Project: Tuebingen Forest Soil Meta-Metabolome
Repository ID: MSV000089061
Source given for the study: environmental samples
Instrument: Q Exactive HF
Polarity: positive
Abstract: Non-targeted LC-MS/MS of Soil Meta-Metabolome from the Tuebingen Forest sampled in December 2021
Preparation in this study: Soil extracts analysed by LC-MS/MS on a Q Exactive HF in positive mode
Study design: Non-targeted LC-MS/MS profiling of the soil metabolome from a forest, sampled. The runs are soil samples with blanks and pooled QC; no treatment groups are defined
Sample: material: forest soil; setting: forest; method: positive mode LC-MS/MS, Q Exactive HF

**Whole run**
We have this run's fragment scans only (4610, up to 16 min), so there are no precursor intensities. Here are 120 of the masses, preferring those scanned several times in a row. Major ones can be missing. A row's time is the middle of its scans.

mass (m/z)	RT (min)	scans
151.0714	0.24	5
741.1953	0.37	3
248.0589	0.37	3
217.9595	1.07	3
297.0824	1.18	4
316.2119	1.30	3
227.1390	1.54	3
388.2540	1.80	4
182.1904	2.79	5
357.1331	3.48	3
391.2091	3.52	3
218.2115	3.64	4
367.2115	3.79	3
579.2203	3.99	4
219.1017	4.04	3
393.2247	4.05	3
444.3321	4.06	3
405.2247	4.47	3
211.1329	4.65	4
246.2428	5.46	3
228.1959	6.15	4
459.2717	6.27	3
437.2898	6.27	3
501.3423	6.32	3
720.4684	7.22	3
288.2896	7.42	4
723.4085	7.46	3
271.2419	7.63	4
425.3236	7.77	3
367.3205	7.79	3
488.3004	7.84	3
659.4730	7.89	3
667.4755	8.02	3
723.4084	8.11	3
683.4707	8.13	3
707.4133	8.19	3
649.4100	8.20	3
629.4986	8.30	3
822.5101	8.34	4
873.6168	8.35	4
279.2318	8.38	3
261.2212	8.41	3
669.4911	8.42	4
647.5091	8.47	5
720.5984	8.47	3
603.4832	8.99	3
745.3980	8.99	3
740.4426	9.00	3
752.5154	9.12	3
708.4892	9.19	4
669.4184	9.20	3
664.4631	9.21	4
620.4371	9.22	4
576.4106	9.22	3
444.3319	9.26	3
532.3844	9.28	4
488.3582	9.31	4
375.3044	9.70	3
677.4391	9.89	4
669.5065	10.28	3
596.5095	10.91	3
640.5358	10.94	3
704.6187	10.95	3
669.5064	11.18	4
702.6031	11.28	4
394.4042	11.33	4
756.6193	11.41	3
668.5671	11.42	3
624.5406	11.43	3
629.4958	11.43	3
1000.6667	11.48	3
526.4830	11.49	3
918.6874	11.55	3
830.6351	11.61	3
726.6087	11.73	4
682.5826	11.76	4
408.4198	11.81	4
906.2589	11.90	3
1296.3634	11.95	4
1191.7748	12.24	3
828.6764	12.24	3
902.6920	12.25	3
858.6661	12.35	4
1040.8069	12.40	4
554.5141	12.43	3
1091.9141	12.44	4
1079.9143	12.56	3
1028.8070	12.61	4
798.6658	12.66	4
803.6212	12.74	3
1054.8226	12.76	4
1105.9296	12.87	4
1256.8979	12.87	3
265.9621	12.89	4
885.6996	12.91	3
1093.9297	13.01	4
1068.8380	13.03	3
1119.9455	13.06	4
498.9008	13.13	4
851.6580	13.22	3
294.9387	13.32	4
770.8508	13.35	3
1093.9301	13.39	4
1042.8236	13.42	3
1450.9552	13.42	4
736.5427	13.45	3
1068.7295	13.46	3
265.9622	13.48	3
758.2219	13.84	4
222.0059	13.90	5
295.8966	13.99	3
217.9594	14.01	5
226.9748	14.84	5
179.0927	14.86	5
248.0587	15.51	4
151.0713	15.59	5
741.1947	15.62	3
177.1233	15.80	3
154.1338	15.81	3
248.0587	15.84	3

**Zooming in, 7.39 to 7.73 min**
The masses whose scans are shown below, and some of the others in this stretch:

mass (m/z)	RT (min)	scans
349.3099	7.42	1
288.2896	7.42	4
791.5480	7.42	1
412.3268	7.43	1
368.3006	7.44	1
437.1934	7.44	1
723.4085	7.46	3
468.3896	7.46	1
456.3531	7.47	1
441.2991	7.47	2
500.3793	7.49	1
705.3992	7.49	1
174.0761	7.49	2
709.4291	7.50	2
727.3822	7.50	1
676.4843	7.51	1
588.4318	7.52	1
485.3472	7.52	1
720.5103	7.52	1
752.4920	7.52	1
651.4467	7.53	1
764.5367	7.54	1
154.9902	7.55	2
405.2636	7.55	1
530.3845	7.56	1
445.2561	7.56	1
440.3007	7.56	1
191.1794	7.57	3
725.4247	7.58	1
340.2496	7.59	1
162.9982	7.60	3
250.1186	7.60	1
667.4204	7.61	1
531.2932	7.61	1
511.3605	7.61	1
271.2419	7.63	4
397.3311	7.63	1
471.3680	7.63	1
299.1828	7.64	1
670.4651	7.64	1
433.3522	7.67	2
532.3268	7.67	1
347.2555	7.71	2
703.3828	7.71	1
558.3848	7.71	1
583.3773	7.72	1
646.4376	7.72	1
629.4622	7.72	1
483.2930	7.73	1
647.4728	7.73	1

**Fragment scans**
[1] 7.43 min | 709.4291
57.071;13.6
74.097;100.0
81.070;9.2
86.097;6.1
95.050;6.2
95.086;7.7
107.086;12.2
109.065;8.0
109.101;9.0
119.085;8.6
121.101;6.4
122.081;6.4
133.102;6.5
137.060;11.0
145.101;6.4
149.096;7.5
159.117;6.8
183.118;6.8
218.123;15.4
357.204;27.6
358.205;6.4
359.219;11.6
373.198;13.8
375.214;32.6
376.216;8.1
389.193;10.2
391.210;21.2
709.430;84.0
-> By mass alone: 149.096 C10H13O+, 122.081 C4H12NO3+, 119.085 C9H11+, 109.101 C8H13+, 109.065 C7H9O+, 107.086 C8H11+, 95.050 C6H7O+, 86.097 C5H12N+.

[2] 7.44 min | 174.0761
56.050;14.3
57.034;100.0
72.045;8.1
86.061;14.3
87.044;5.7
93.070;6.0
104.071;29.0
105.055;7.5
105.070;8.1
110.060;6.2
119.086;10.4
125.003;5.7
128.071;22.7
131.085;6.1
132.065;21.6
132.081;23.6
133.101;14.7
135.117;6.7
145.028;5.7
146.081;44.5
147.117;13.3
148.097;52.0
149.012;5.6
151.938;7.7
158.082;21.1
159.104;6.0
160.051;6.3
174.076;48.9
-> Ion formula C7H12NO4+; adduct and structure open.
Fragment ions:
  56.050 C3H6N+
  57.034 C3H5O+
  72.045 C3H6NO+
  86.061 C4H8NO+ (C3H4O3 lost)
  87.044 C4H7O2+ (C3H5NO2 lost)
  104.071 C4H10NO2+ (C3H2O2 lost)
  105.055 C4H9O3+ (C3H3NO lost)
  110.060 C6H8NO+ (CH2O2 + H2O lost)
  128.071 C6H10NO2+ (CH2O2 lost)
  132.065 C5H10NO3+ (C2H2O lost)
  146.081 C6H12NO3+ (CO lost)
  174.076 C7H12NO4+ (precursor)

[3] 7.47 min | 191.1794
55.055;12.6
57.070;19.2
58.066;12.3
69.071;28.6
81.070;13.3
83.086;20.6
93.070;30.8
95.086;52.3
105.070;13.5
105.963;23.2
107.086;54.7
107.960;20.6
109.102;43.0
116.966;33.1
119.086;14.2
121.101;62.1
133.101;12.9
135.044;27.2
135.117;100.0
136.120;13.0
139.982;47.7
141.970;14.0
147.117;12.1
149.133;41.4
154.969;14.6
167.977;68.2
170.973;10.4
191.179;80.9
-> Ion formula C14H23+; adduct and structure open.
Fragment ions:
  55.055 C4H7+
  57.070 C4H9+
  69.071 C5H9+
  81.070 C6H9+
  83.086 C6H11+
  93.070 C7H9+ (C7H14 lost)
  95.086 C7H11+ (C7H12 lost)
  105.070 C8H9+ (C6H14 lost)
  107.086 C8H11+ (C6H12 lost)
  109.102 C8H13+ (C6H10 lost)
  119.086 C9H11+ (C5H12 lost)
  149.133 C11H17+ (C3H6 lost)
  191.179 C14H23+ (precursor)

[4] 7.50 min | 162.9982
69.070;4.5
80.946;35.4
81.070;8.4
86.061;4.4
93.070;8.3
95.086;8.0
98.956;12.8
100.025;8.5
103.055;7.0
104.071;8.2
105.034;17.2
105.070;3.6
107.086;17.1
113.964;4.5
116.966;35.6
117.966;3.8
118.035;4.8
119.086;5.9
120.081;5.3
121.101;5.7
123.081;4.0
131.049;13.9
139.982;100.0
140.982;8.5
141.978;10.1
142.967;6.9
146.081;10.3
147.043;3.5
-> Likely inorganic or metal-containing ion. This scan alone may not settle the call.

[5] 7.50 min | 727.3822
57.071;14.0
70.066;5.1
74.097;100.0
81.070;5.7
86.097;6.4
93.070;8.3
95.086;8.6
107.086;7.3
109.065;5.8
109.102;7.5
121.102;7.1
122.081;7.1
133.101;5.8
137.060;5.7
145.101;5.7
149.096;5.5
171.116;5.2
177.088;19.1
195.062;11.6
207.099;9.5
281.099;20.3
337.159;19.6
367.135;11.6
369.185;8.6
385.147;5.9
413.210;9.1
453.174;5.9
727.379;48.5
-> By mass alone: 149.096 C10H13O+, 137.060 C8H9O2+, 122.081 C4H12NO3+, 109.102 C8H13+, 109.065 C7H9O+, 107.086 C8H11+, 95.086 C7H11+, 93.070 C7H9+, 81.070 C6H9+.

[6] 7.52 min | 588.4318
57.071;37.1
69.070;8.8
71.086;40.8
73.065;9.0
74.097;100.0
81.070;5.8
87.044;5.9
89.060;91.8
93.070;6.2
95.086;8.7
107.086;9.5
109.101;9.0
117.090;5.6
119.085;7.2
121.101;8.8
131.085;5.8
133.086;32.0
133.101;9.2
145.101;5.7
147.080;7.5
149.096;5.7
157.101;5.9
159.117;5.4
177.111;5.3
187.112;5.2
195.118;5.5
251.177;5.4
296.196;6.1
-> By mass alone: 149.096 C10H13O+, 147.080 C10H11O+, 131.085 C10H11+, 109.101 C8H13+, 107.086 C8H11+, 95.086 C7H11+, 93.070 C7H9+, 89.060 C4H9O2+, 87.044 C4H7O2+, 81.070 C6H9+, 73.065 C4H9O+, 69.070 C5H9+.

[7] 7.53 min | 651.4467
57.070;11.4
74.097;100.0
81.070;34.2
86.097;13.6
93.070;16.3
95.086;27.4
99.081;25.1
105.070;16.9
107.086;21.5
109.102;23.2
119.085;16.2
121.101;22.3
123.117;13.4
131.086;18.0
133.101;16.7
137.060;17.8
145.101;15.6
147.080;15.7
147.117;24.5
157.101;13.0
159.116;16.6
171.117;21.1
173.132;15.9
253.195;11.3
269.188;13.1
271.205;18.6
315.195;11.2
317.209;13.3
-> By mass alone: 173.132 C13H17+, 171.117 C13H15+, 147.080 C10H11O+, 137.060 C8H9O2+, 131.086 C10H11+, 119.085 C9H11+, 109.102 C8H13+, 107.086 C8H11+, 105.070 C8H9+, 99.081 C6H11O+, 95.086 C7H11+, 93.070 C7H9+, 86.097 C5H12N+, 81.070 C6H9+, 57.070 C4H9+.

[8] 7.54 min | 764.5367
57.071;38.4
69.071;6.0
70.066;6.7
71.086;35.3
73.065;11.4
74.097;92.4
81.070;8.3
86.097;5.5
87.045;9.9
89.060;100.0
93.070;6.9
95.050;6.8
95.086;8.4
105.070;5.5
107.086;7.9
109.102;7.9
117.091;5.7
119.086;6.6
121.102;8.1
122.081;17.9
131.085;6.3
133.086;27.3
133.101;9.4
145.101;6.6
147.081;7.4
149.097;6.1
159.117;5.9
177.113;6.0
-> Best ion formula, uncertain: C36H78NO15+.
Fragment ions:
  57.071 C4H9+
  69.071 C5H9+
  71.086 C5H11+
  73.065 C4H9O+
  81.070 C6H9+
  87.045 C4H7O2+
  89.060 C4H9O2+
  93.070 C7H9+
  95.050 C6H7O+
  95.086 C7H11+
  105.070 C8H9+
  107.086 C8H11+
  109.102 C8H13+
  117.091 C6H13O2+
  119.086 C9H11+
  131.085 C10H11+
  147.081 C10H11O+
  149.097 C10H13O+
  177.113 C8H17O4+

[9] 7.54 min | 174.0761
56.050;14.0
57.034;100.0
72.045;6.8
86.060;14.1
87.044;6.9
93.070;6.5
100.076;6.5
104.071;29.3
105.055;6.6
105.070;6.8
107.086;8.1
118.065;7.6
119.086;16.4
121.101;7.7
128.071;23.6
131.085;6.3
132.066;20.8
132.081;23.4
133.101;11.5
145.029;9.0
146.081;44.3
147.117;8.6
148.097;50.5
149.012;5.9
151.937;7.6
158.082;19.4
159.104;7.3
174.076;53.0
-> Ion formula C7H12NO4+; adduct and structure open.
Fragment ions:
  56.050 C3H6N+
  57.034 C3H5O+
  72.045 C3H6NO+
  86.060 C4H8NO+ (C3H4O3 lost)
  87.044 C4H7O2+ (C3H5NO2 lost)
  100.076 C5H10NO+ (C2H2O3 lost)
  104.071 C4H10NO2+ (C3H2O2 lost)
  105.055 C4H9O3+ (C3H3NO lost)
  128.071 C6H10NO2+ (CH2O2 lost)
  132.066 C5H10NO3+ (C2H2O lost)
  146.081 C6H12NO3+ (CO lost)
  174.076 C7H12NO4+ (precursor)

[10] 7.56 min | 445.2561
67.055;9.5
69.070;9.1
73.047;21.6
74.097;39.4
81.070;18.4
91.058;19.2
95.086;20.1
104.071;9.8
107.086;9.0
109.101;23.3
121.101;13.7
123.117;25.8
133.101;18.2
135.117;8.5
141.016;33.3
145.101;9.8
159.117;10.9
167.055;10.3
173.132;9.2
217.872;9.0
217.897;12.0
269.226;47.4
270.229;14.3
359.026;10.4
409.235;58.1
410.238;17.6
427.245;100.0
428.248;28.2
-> Best ion formula, uncertain: C24H38NaO6+.
Fragment ions:
  67.055 C5H7+
  69.070 C5H9+
  81.070 C6H9+
  95.086 C7H11+
  107.086 C8H11+
  109.101 C8H13+
  141.016 C4H6NaO4+
  167.055 C5H11O6+
  173.132 C13H17+
  269.226 C20H29+
  427.245 C24H36NaO5+ (H2O lost)

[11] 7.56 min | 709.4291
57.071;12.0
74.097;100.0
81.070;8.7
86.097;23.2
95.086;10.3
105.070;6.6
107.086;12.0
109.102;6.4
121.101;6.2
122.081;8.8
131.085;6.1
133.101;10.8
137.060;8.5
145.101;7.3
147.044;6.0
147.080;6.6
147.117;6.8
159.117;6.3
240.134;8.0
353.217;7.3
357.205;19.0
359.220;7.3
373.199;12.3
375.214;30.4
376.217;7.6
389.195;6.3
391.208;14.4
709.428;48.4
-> By mass alone: 147.080 C10H11O+, 131.085 C10H11+, 122.081 C4H12NO3+, 109.102 C8H13+, 107.086 C8H11+, 105.070 C8H9+, 95.086 C7H11+, 86.097 C5H12N+, 81.070 C6H9+.

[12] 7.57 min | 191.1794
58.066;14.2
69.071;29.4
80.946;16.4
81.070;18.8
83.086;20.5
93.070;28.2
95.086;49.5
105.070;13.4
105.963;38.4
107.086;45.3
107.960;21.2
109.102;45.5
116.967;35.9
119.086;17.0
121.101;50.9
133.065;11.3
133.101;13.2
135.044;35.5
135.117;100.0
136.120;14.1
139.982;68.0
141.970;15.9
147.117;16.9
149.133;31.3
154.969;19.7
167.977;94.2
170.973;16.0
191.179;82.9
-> Ion formula C14H23+; adduct and structure open.
Fragment ions:
  69.071 C5H9+
  81.070 C6H9+
  83.086 C6H11+
  93.070 C7H9+ (C7H14 lost)
  95.086 C7H11+ (C7H12 lost)
  105.070 C8H9+ (C6H14 lost)
  107.086 C8H11+ (C6H12 lost)
  109.102 C8H13+ (C6H10 lost)
  119.086 C9H11+ (C5H12 lost)
  149.133 C11H17+ (C3H6 lost)
  191.179 C14H23+ (precursor)

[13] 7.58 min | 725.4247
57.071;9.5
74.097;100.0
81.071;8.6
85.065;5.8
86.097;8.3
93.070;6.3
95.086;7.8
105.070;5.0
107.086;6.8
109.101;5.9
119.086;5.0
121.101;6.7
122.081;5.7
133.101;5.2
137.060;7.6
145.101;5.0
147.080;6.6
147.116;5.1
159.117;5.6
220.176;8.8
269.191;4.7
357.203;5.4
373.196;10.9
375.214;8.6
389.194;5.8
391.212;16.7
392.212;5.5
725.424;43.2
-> By mass alone: 122.081 C4H12NO3+, 119.086 C9H11+, 109.101 C8H13+, 107.086 C8H11+, 95.086 C7H11+, 93.070 C7H9+, 86.097 C5H12N+.

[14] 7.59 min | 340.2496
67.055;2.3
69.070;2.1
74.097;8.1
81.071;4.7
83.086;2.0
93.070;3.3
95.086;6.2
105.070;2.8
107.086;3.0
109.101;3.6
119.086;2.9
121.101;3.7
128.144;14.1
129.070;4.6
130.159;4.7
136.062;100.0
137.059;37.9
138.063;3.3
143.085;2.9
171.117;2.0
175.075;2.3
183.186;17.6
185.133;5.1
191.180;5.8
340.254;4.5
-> By mass alone: 136.062 C5H6N5+, 128.144 C8H18N+, 95.086 C7H11+.

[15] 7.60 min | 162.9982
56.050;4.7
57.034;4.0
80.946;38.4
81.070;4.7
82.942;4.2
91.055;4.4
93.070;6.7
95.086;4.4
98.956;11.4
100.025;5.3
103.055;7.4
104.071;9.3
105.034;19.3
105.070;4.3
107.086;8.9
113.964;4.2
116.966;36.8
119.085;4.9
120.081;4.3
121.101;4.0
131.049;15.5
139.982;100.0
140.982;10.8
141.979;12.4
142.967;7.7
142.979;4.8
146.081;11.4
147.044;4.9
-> Likely inorganic or metal-containing ion.

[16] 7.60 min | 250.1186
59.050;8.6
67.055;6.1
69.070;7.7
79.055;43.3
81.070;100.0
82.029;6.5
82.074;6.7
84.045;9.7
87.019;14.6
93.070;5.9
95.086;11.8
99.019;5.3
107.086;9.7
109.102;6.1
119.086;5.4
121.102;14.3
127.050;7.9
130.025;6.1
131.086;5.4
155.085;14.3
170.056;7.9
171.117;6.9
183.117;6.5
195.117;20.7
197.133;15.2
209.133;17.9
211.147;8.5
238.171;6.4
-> Likely formula C12H15N3O3 ([M+H]+, ion C12H16N3O3+).
Fragment ions:
  59.050 C3H7O+
  67.055 C5H7+
  69.070 C5H9+
  79.055 C6H7+
  81.070 C6H9+
  82.029 C4H4NO+
  84.045 C4H6NO+
  87.019 C2H3N2O2+
  93.070 C7H9+
  95.086 C7H11+
  99.019 C3H3N2O2+
  107.086 C8H11+
  109.102 C8H13+
  119.086 C9H11+
  127.050 C5H7N2O2+
  130.025 C3H4N3O3+
  131.086 C10H11+
  170.056 C6H8N3O3+ (C6H8 lost)

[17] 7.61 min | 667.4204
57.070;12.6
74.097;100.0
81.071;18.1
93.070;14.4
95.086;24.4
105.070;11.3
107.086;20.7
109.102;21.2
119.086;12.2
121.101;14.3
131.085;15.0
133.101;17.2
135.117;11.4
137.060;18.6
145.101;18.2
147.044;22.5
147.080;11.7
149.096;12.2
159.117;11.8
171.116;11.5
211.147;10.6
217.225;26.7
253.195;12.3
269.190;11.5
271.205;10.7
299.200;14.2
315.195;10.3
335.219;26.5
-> By mass alone: 149.096 C10H13O+, 147.080 C10H11O+, 131.085 C10H11+, 119.086 C9H11+, 109.102 C8H13+, 105.070 C8H9+, 95.086 C7H11+, 93.070 C7H9+.

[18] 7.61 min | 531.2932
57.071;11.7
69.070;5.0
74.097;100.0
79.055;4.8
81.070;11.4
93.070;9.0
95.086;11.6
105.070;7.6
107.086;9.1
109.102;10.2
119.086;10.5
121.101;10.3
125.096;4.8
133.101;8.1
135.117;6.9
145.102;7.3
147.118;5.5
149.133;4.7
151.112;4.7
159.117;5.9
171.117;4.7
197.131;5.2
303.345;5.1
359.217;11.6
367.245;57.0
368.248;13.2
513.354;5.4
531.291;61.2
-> By mass alone: 119.086 C9H11+, 109.102 C8H13+, 107.086 C8H11+, 105.070 C8H9+, 95.086 C7H11+, 93.070 C7H9+, 81.070 C6H9+, 69.070 C5H9+.

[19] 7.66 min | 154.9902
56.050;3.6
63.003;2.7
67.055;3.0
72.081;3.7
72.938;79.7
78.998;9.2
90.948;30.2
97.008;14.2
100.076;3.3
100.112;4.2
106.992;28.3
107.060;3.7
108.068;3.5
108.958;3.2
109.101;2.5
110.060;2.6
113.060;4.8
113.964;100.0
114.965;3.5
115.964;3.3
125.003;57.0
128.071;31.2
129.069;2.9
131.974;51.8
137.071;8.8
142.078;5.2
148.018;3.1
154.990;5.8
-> Reads as iron adduct ion (FeC4H7N2O+).

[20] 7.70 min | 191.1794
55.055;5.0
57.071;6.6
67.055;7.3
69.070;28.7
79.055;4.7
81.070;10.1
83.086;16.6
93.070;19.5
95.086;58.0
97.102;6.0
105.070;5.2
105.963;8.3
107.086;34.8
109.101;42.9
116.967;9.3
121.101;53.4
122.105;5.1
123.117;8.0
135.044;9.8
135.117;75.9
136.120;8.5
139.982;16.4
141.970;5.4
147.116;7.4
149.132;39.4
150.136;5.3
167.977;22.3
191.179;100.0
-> Ion formula C14H23+; adduct and structure open.
Fragment ions:
  55.055 C4H7+
  57.071 C4H9+
  67.055 C5H7+
  69.070 C5H9+
  79.055 C6H7+
  81.070 C6H9+
  83.086 C6H11+
  93.070 C7H9+ (C7H14 lost)
  95.086 C7H11+ (C7H12 lost)
  97.102 C7H13+ (C7H10 lost)
  105.070 C8H9+ (C6H14 lost)
  107.086 C8H11+ (C6H12 lost)
  109.101 C8H13+ (C6H10 lost)
  149.132 C11H17+ (C3H6 lost)
  191.179 C14H23+ (precursor)

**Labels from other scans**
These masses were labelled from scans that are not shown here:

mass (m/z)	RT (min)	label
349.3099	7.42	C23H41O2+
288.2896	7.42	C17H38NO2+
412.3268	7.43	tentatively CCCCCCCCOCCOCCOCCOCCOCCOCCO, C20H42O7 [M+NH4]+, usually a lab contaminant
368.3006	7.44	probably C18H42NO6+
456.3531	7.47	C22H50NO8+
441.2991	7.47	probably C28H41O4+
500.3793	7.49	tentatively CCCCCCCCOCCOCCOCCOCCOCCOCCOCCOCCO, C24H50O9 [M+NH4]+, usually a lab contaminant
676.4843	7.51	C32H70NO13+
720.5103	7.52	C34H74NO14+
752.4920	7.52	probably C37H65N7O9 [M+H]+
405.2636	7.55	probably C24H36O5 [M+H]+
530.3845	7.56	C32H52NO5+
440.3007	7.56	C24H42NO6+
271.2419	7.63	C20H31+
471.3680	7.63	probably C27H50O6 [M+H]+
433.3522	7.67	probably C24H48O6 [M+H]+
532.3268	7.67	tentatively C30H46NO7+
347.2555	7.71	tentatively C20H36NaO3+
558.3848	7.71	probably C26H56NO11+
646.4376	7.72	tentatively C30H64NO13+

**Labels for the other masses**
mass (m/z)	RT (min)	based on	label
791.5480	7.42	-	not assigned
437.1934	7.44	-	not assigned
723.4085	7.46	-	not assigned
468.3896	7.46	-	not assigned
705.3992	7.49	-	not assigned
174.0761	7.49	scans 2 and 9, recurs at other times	C7H12NO4+ (perhaps background, or a peak's tail)
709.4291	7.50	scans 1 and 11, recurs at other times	not assigned (perhaps background, or a peak's tail)
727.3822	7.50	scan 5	not assigned
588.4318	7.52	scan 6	not assigned
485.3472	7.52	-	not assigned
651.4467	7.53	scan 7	not assigned
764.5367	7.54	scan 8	tentatively C36H78NO15+
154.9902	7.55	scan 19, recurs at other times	probably an iron adduct ion (perhaps background, or a peak's tail)
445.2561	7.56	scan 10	tentatively C24H38NaO6+
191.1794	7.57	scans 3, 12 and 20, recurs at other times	C14H23+ (perhaps background, or a peak's tail)
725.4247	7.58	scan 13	not assigned
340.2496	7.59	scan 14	not assigned
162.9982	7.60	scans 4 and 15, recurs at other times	probably an inorganic or metal-containing ion (perhaps background, or a peak's tail)
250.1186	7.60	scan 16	probably C12H15N3O3 [M+H]+
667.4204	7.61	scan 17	not assigned
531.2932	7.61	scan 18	not assigned
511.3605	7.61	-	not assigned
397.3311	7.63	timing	probably [M+H-2H2O]+ of the molecule that gives 433.3522 (C24H48O6)
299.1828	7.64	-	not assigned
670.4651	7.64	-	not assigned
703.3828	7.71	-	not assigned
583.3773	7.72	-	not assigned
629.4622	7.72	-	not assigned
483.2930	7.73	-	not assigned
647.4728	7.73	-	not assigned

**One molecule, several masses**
- At 7.67 min, 2 masses probably come from one molecule, C24H48O6: 433.3522 [M+H]+ and 397.3311 [M+H-2H2O]+.